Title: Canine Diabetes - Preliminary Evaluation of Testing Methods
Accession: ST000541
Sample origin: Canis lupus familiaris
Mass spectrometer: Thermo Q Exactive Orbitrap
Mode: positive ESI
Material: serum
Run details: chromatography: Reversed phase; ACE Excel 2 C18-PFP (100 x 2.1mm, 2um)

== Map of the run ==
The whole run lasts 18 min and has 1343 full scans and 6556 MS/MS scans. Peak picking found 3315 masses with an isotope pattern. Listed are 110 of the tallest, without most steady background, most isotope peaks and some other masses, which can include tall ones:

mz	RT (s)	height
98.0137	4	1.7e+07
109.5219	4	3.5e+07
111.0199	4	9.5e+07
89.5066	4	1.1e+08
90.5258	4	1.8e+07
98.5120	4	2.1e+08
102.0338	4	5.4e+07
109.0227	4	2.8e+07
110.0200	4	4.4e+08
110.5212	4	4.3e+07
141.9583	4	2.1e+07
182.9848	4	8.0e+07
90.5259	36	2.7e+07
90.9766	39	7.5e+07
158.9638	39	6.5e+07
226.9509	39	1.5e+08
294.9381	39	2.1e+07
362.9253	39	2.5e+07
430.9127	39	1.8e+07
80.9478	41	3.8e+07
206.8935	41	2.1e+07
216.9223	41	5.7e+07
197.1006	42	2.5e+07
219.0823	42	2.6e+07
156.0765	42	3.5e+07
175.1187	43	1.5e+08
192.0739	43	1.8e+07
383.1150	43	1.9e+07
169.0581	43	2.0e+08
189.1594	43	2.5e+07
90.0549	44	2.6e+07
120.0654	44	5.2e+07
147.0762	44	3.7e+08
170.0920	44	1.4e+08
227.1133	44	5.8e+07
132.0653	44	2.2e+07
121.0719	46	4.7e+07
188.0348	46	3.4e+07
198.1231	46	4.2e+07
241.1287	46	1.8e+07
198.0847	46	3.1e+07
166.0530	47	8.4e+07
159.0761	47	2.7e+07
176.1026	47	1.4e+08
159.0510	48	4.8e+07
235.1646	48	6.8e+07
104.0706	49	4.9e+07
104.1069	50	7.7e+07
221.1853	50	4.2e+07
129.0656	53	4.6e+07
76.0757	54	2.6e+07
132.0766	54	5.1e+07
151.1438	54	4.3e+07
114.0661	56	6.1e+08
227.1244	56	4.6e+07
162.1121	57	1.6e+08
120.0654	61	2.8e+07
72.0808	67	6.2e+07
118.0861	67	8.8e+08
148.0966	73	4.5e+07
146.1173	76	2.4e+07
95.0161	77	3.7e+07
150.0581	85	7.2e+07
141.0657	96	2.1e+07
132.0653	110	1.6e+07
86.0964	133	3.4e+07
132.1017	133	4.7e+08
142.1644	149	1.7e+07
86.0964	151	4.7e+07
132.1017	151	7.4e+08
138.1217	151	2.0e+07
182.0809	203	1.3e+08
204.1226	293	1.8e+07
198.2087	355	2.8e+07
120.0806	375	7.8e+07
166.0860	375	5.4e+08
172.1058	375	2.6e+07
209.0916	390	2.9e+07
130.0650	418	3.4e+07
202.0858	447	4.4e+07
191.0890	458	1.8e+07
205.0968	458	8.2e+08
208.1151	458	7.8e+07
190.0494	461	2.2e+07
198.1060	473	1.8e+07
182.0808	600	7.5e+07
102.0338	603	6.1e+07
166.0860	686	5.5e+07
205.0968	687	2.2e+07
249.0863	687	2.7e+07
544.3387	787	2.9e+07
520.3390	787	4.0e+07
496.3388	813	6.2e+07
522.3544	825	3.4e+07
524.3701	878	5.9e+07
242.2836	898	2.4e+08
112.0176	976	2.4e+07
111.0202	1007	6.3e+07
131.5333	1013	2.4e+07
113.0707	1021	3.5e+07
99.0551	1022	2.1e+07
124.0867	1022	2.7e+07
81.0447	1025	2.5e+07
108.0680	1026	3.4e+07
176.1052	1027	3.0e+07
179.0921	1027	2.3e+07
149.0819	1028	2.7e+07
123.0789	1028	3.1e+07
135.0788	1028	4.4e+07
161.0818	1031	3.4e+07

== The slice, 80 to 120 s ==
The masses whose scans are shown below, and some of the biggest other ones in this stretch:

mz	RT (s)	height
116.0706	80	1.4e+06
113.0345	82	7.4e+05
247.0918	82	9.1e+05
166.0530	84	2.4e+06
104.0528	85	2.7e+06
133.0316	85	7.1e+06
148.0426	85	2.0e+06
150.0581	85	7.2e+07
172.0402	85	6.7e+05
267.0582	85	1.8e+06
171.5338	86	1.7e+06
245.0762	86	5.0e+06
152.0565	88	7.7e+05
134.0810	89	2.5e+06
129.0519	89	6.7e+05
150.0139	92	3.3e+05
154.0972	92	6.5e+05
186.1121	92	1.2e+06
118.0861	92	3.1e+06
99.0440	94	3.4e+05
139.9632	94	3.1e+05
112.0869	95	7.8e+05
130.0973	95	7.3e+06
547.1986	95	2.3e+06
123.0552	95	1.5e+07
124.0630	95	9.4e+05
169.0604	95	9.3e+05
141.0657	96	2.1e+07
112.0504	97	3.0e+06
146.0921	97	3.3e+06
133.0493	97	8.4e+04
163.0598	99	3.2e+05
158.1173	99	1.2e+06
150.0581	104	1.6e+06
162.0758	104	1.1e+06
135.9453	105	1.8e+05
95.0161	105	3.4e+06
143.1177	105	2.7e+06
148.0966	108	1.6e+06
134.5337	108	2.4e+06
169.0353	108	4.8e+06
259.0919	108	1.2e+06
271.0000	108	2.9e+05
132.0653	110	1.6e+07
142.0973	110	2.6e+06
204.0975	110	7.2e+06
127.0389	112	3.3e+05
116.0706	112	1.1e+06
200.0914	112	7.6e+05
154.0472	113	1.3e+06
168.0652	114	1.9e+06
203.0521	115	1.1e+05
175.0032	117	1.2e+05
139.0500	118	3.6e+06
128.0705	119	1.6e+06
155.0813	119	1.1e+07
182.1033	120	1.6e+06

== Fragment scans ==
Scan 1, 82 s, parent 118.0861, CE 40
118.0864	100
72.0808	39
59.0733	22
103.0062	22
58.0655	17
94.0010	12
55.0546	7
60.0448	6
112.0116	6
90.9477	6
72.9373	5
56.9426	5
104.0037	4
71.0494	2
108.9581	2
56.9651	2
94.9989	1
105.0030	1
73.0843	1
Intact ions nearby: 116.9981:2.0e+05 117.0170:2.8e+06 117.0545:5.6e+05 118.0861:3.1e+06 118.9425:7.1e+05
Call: The ion is C5H12NO2+.
Peak assignments:
  55.0546 C4H7+ (loss of CH5NO2)
  58.0655 C3H8N+ (loss of C2H4O2)
  60.0448 C2H6NO+ (loss of C3H6O)
  71.0494 C4H7O+ (loss of CH5NO)
  72.0808 C4H10N+ (loss of CH2O2)
  118.0864 precursor

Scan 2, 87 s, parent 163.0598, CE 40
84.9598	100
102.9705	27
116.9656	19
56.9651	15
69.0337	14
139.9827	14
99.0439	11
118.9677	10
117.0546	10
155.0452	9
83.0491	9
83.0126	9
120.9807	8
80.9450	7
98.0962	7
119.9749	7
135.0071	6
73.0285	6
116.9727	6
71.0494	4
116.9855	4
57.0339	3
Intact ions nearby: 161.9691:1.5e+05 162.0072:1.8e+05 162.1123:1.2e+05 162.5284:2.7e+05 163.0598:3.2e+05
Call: Tentative composition C6H11O5+. Much of the strong signal is not assigned to this ion. The spectrum may be mixed.

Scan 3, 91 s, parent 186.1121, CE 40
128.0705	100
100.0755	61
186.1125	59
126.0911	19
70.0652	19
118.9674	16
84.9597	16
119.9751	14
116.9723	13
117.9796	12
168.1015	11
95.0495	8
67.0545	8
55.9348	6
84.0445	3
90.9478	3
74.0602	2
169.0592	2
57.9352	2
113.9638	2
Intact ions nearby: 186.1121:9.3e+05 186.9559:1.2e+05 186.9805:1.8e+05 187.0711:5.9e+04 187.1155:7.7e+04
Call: Ion C9H16NO3+, likely [M+H]+ of C9H15NO3; structure open. Class: Carboxylic acids and derivatives.
Chance of each structure for C9H15NO3 [M+H]+:
  CC(=O)CCN1CCCC1C(=O)O (in silico) 18%
  something else 82%
Peak assignments:
  67.0545 C5H7+ (loss of C4H9NO3)
  70.0652 C4H8N+ (loss of C5H8O3)
  95.0495 C6H7O+ (loss of C3H9NO2)
  100.0755 C5H10NO+ (loss of C4H6O2)
  126.0911 C7H12NO+ (loss of C2H4O2)
  128.0705 C6H10NO2+ (loss of C3H6O)
  168.1015 C9H14NO2+ (loss of H2O)
  186.1125 precursor

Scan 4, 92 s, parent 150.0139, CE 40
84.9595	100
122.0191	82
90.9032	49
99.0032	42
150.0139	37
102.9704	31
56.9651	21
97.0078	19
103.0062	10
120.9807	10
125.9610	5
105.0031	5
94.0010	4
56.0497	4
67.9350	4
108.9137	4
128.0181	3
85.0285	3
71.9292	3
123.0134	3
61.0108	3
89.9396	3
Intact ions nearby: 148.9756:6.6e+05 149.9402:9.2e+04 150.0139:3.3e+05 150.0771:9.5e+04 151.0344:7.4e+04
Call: Reads as inorganic or metal-containing ion.

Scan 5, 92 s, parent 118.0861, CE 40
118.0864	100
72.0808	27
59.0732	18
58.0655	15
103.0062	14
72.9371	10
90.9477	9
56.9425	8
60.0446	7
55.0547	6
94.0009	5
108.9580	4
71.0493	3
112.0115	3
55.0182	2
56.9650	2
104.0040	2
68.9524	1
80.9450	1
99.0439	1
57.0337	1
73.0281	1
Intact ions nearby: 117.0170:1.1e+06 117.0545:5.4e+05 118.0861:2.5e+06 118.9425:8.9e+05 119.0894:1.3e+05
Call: The ion is C5H12NO2+.
Peak assignments:
  55.0182 C3H3O+
  55.0547 C4H7+ (loss of CH5NO2)
  58.0655 C3H8N+ (loss of C2H4O2)
  60.0446 C2H6NO+ (loss of C3H6O)
  71.0493 C4H7O+ (loss of CH5NO)
  72.0808 C4H10N+ (loss of CH2O2)
  118.0864 precursor

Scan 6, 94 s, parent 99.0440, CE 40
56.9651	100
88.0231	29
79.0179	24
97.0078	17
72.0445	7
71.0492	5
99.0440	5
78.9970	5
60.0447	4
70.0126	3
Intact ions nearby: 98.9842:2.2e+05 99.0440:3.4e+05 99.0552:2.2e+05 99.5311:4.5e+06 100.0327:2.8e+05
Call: Tentative composition C5H7O2+. Another ion of the same compound would help confirm this. Much of the strong signal is not assigned to this ion. The spectrum may be mixed.

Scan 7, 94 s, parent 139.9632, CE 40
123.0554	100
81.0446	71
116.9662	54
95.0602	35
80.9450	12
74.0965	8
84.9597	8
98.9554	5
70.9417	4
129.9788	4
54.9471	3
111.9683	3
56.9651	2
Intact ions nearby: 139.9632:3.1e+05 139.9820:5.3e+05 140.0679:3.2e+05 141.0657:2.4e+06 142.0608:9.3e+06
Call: Reads as inorganic or metal-containing ion. This scan alone may not settle the call. The spectrum may be mixed.

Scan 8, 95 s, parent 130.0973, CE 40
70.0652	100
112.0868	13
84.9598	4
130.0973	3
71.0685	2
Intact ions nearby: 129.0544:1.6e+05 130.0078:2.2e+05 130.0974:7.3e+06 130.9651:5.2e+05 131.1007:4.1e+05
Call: The ion is C5H12N3O+.
Peak assignments:
  70.0652 C4H8N+ (loss of CH4N2O)
  112.0868 C5H10N3+ (loss of H2O)
  130.0973 precursor

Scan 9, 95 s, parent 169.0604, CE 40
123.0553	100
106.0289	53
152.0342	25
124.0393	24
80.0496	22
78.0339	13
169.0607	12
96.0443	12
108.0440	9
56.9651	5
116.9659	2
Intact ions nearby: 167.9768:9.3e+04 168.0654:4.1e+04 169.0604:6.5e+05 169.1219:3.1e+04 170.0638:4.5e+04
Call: Ion C7H9N2O3+, likely [M+H]+ of C7H8N2O3; structure open.
Peak assignments:
  78.0339 C5H4N+ (loss of C2H5NO3)
  80.0496 C5H6N+ (loss of C2H3NO3)
  96.0443 C5H6NO+ (loss of C2H3NO2)
  106.0289 C6H4NO+ (loss of CH5NO2)
  108.0440 C6H6NO+ (loss of CH3NO2)
  123.0553 C6H7N2O+ (loss of CH2O2)
  124.0393 C6H6NO2+ (loss of CH3NO)
  152.0342 C7H6NO3+ (loss of NH3)
  169.0607 precursor

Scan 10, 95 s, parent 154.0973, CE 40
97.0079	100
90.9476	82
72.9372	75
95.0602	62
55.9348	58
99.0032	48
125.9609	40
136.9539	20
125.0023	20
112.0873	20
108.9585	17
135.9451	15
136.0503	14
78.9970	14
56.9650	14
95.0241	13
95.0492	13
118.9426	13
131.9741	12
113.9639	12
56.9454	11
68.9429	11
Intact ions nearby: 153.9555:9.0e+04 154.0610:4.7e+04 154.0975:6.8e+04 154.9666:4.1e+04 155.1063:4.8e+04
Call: Tentative composition C7H12N3O+. Much of the strong signal is not assigned to this ion. The spectrum may be mixed.

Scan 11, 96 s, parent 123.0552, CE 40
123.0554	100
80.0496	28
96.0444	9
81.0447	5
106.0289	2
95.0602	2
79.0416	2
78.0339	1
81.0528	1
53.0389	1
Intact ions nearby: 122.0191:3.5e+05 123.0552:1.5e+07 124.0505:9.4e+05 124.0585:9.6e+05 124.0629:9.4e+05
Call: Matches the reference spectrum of Nicotinamide. Formula C6H6N2O, ion [M+H]+, structure NC(=O)c1cccnc1. Alternative with the same formula: Isonicotinamide (NC(=O)c1ccncc1). Class: Organoheterocyclic compounds / Pyridines and derivatives.
Peak assignments:
  53.0389 C4H5+ (loss of C2H2N2O)
  78.0339 C5H4N+ (loss of CH3NO)
  80.0496 C5H6N+ (loss of HNCO)
  95.0602 C5H7N2+ (loss of CO)
  96.0444 C5H6NO+ (loss of HCN)
  106.0289 C6H4NO+ (loss of NH3)
  123.0554 precursor

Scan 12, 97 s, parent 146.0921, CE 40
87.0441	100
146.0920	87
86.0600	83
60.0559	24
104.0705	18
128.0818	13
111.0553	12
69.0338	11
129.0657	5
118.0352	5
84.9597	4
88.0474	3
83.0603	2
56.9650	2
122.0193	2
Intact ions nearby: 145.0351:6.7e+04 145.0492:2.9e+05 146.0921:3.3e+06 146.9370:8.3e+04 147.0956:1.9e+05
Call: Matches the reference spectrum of 4-guanidinobutanoic acid. Formula C5H11N3O2, ion [M+H]+, structure N=C(N)NCCCC(=O)O. Class: Carboxylic acids and derivatives.
Peak assignments:
  69.0338 C4H5O+ (loss of CH7N3O)
  83.0603 C4H7N2+ (loss of CH5NO2)
  86.0600 C4H8NO+ (loss of CH4N2O)
  87.0441 C4H7O2+ (piece *CCCC(=O)O)
  104.0705 C4H10NO2+ (loss of CH2N2)
  111.0553 C5H7N2O+ (loss of H2O + NH3)
  128.0818 C5H10N3O+ (loss of H2O)
  129.0657 C5H9N2O2+ (loss of NH3)
  146.0920 precursor

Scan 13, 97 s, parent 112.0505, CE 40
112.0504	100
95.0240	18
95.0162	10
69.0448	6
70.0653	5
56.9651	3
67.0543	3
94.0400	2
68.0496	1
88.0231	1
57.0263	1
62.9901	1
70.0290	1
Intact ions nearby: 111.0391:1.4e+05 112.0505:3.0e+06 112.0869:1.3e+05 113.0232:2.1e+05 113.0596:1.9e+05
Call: [M+H]+ of C4H5N3O; best candidate, uncertain: Cytosine, N=c1ccnc(O)[nH]1. Class: Diazines. This scan alone may not settle the call.
Chance of each structure for C4H5N3O [M+H]+:
  Cytosine, N=c1ccnc(O)[nH]1 55%
  1-hydroxypyrimidin-4-imine, N=c1ccn(O)cn1 4%
  something else 41%
Peak assignments:
  69.0448 C3H5N2+ (loss of HNCO)
  94.0400 C4H4N3+ (loss of H2O)
  95.0240 C4H3N2O+ (loss of NH3)
  112.0504 precursor

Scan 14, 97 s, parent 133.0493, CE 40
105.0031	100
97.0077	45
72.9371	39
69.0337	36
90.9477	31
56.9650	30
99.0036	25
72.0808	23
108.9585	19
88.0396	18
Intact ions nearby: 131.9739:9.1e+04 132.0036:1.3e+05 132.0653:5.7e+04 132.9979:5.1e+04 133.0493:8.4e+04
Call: Ion C5H9O4+, likely [M+H]+ of C5H8O4; structure open. Much of the strong signal is not assigned to this ion. The spectrum may be mixed.

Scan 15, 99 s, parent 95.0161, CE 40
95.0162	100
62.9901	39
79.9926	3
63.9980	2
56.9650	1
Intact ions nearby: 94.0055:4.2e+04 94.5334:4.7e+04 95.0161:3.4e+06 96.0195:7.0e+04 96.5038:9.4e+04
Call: The ion is C2H7O2S+.
Peak assignments:
  62.9901 CH3OS+ (loss of CH4O)
  95.0162 precursor

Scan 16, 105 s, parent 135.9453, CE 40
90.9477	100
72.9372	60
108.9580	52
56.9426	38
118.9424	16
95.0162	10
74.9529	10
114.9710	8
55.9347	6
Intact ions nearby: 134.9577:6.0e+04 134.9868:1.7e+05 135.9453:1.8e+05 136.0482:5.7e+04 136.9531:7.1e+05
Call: Reads as inorganic or metal-containing ion.

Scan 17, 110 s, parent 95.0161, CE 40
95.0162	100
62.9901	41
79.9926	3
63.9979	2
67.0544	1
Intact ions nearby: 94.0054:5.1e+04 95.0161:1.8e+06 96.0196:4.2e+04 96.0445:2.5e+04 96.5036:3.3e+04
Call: The ion is C2H7O2S+.
Peak assignments:
  62.9901 CH3OS+ (loss of CH4O)
  95.0162 precursor

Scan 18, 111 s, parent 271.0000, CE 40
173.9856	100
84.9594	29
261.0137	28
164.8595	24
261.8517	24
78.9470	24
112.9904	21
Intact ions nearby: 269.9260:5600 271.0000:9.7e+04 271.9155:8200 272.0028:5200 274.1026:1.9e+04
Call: Reads as inorganic or metal-containing ion.

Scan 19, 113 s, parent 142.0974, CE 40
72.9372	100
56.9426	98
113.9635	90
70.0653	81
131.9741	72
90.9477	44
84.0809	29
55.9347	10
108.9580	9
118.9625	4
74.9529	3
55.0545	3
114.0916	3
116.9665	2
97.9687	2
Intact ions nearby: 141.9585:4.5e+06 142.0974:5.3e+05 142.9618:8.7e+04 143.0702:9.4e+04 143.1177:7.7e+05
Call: Ion C6H12N3O+, likely [M+H]+ of C6H11N3O; structure open. Much of the strong signal is not assigned to this ion. The spectrum may be mixed.

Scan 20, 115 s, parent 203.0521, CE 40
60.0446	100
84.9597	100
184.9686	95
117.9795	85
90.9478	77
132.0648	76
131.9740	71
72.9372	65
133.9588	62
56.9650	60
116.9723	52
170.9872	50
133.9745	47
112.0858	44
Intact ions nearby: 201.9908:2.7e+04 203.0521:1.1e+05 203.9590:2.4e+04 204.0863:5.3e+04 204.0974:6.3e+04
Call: Reads as inorganic or metal-containing ion. This scan alone may not settle the call.

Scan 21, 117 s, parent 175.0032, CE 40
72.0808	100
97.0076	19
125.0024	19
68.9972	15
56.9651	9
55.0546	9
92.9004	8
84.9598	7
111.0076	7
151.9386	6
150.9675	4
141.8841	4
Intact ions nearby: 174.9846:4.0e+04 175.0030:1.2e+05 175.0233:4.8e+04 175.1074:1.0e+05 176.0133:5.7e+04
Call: Unassigned. The spectrum may be mixed.

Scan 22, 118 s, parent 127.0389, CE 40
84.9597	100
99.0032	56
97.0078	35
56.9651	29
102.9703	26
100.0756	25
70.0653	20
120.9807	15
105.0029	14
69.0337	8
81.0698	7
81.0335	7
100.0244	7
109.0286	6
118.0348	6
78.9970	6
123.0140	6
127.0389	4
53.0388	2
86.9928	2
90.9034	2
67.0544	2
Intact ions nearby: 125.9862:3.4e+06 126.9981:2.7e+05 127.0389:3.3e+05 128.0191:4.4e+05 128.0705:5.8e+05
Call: Unassigned. The spectrum may be mixed.

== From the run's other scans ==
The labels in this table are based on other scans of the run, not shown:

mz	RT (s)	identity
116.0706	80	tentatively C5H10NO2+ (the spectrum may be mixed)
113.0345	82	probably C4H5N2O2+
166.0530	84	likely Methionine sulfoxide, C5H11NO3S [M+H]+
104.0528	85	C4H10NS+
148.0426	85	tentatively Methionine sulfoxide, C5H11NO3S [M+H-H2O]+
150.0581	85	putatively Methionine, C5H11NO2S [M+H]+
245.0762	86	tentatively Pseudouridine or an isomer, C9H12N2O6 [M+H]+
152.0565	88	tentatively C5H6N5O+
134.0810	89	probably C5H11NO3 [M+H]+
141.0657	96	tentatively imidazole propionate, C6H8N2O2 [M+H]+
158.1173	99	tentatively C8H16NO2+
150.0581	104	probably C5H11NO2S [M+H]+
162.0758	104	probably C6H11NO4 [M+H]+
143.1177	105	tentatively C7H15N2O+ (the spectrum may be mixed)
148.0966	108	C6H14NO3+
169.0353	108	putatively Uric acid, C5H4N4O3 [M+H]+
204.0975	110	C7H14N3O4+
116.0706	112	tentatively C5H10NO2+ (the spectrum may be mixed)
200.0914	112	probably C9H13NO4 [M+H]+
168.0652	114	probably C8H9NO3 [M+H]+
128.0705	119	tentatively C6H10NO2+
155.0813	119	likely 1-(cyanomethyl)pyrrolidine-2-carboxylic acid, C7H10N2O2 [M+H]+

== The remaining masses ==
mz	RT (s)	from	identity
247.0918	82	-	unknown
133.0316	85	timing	probably [M+H-NH3]+ of the molecule that gives 150.0581 (putatively Methionine)
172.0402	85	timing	probably [M+Na]+ of the molecule that gives 150.0581 (putatively Methionine)
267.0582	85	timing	probably [M+Na]+ of the molecule that gives 245.0762 (tentatively Pseudouridine or an isomer)
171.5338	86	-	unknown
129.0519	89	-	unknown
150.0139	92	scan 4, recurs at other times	probably an inorganic or metal-containing ion (perhaps background, or a peak's tail)
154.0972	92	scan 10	tentatively C7H12N3O+ (the spectrum may be mixed)
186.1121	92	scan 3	probably C9H15NO3 [M+H]+
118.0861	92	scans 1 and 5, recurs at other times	C5H12NO2+ (perhaps background, or a peak's tail)
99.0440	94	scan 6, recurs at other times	tentatively C5H7O2+ (the spectrum may be mixed) (perhaps background, or a peak's tail)
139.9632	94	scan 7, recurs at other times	probably an inorganic or metal-containing ion (perhaps background, or a peak's tail)
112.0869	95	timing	probably an in-source fragment of the molecule that gives 130.0973 (C5H12N3O+)
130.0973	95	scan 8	C5H12N3O+
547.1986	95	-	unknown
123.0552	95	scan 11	putatively Nicotinamide or an isomer, C6H6N2O [M+H]+
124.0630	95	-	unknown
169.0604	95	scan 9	probably C7H8N2O3 [M+H]+
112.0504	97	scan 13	tentatively Cytosine, C4H5N3O [M+H]+
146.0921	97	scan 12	putatively 4-guanidinobutanoic acid, C5H11N3O2 [M+H]+
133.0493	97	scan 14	probably C5H8O4 [M+H]+ (the spectrum may be mixed)
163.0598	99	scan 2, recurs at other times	tentatively C6H11O5+ (the spectrum may be mixed) (perhaps background, or a peak's tail)
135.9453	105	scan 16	probably an inorganic or metal-containing ion
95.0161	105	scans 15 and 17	C2H7O2S+
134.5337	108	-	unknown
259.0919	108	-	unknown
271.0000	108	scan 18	probably an inorganic or metal-containing ion
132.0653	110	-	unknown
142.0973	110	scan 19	probably C6H11N3O [M+H]+ (the spectrum may be mixed)
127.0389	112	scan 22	unknown
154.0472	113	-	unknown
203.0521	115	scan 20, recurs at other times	probably an inorganic or metal-containing ion (perhaps background, or a peak's tail)
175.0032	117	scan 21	unknown
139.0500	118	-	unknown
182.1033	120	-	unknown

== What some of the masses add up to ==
- At 85 s, 3 masses probably come from one molecule, putatively Methionine (C5H11NO2S): 150.0581 [M+H]+, 172.0402 [M+Na]+ and 133.0316 [M+H-NH3]+.
- At 86 s, 2 masses probably come from one molecule, tentatively Pseudouridine or an isomer (C9H12N2O6): 245.0762 [M+H]+ and 267.0582 [M+Na]+.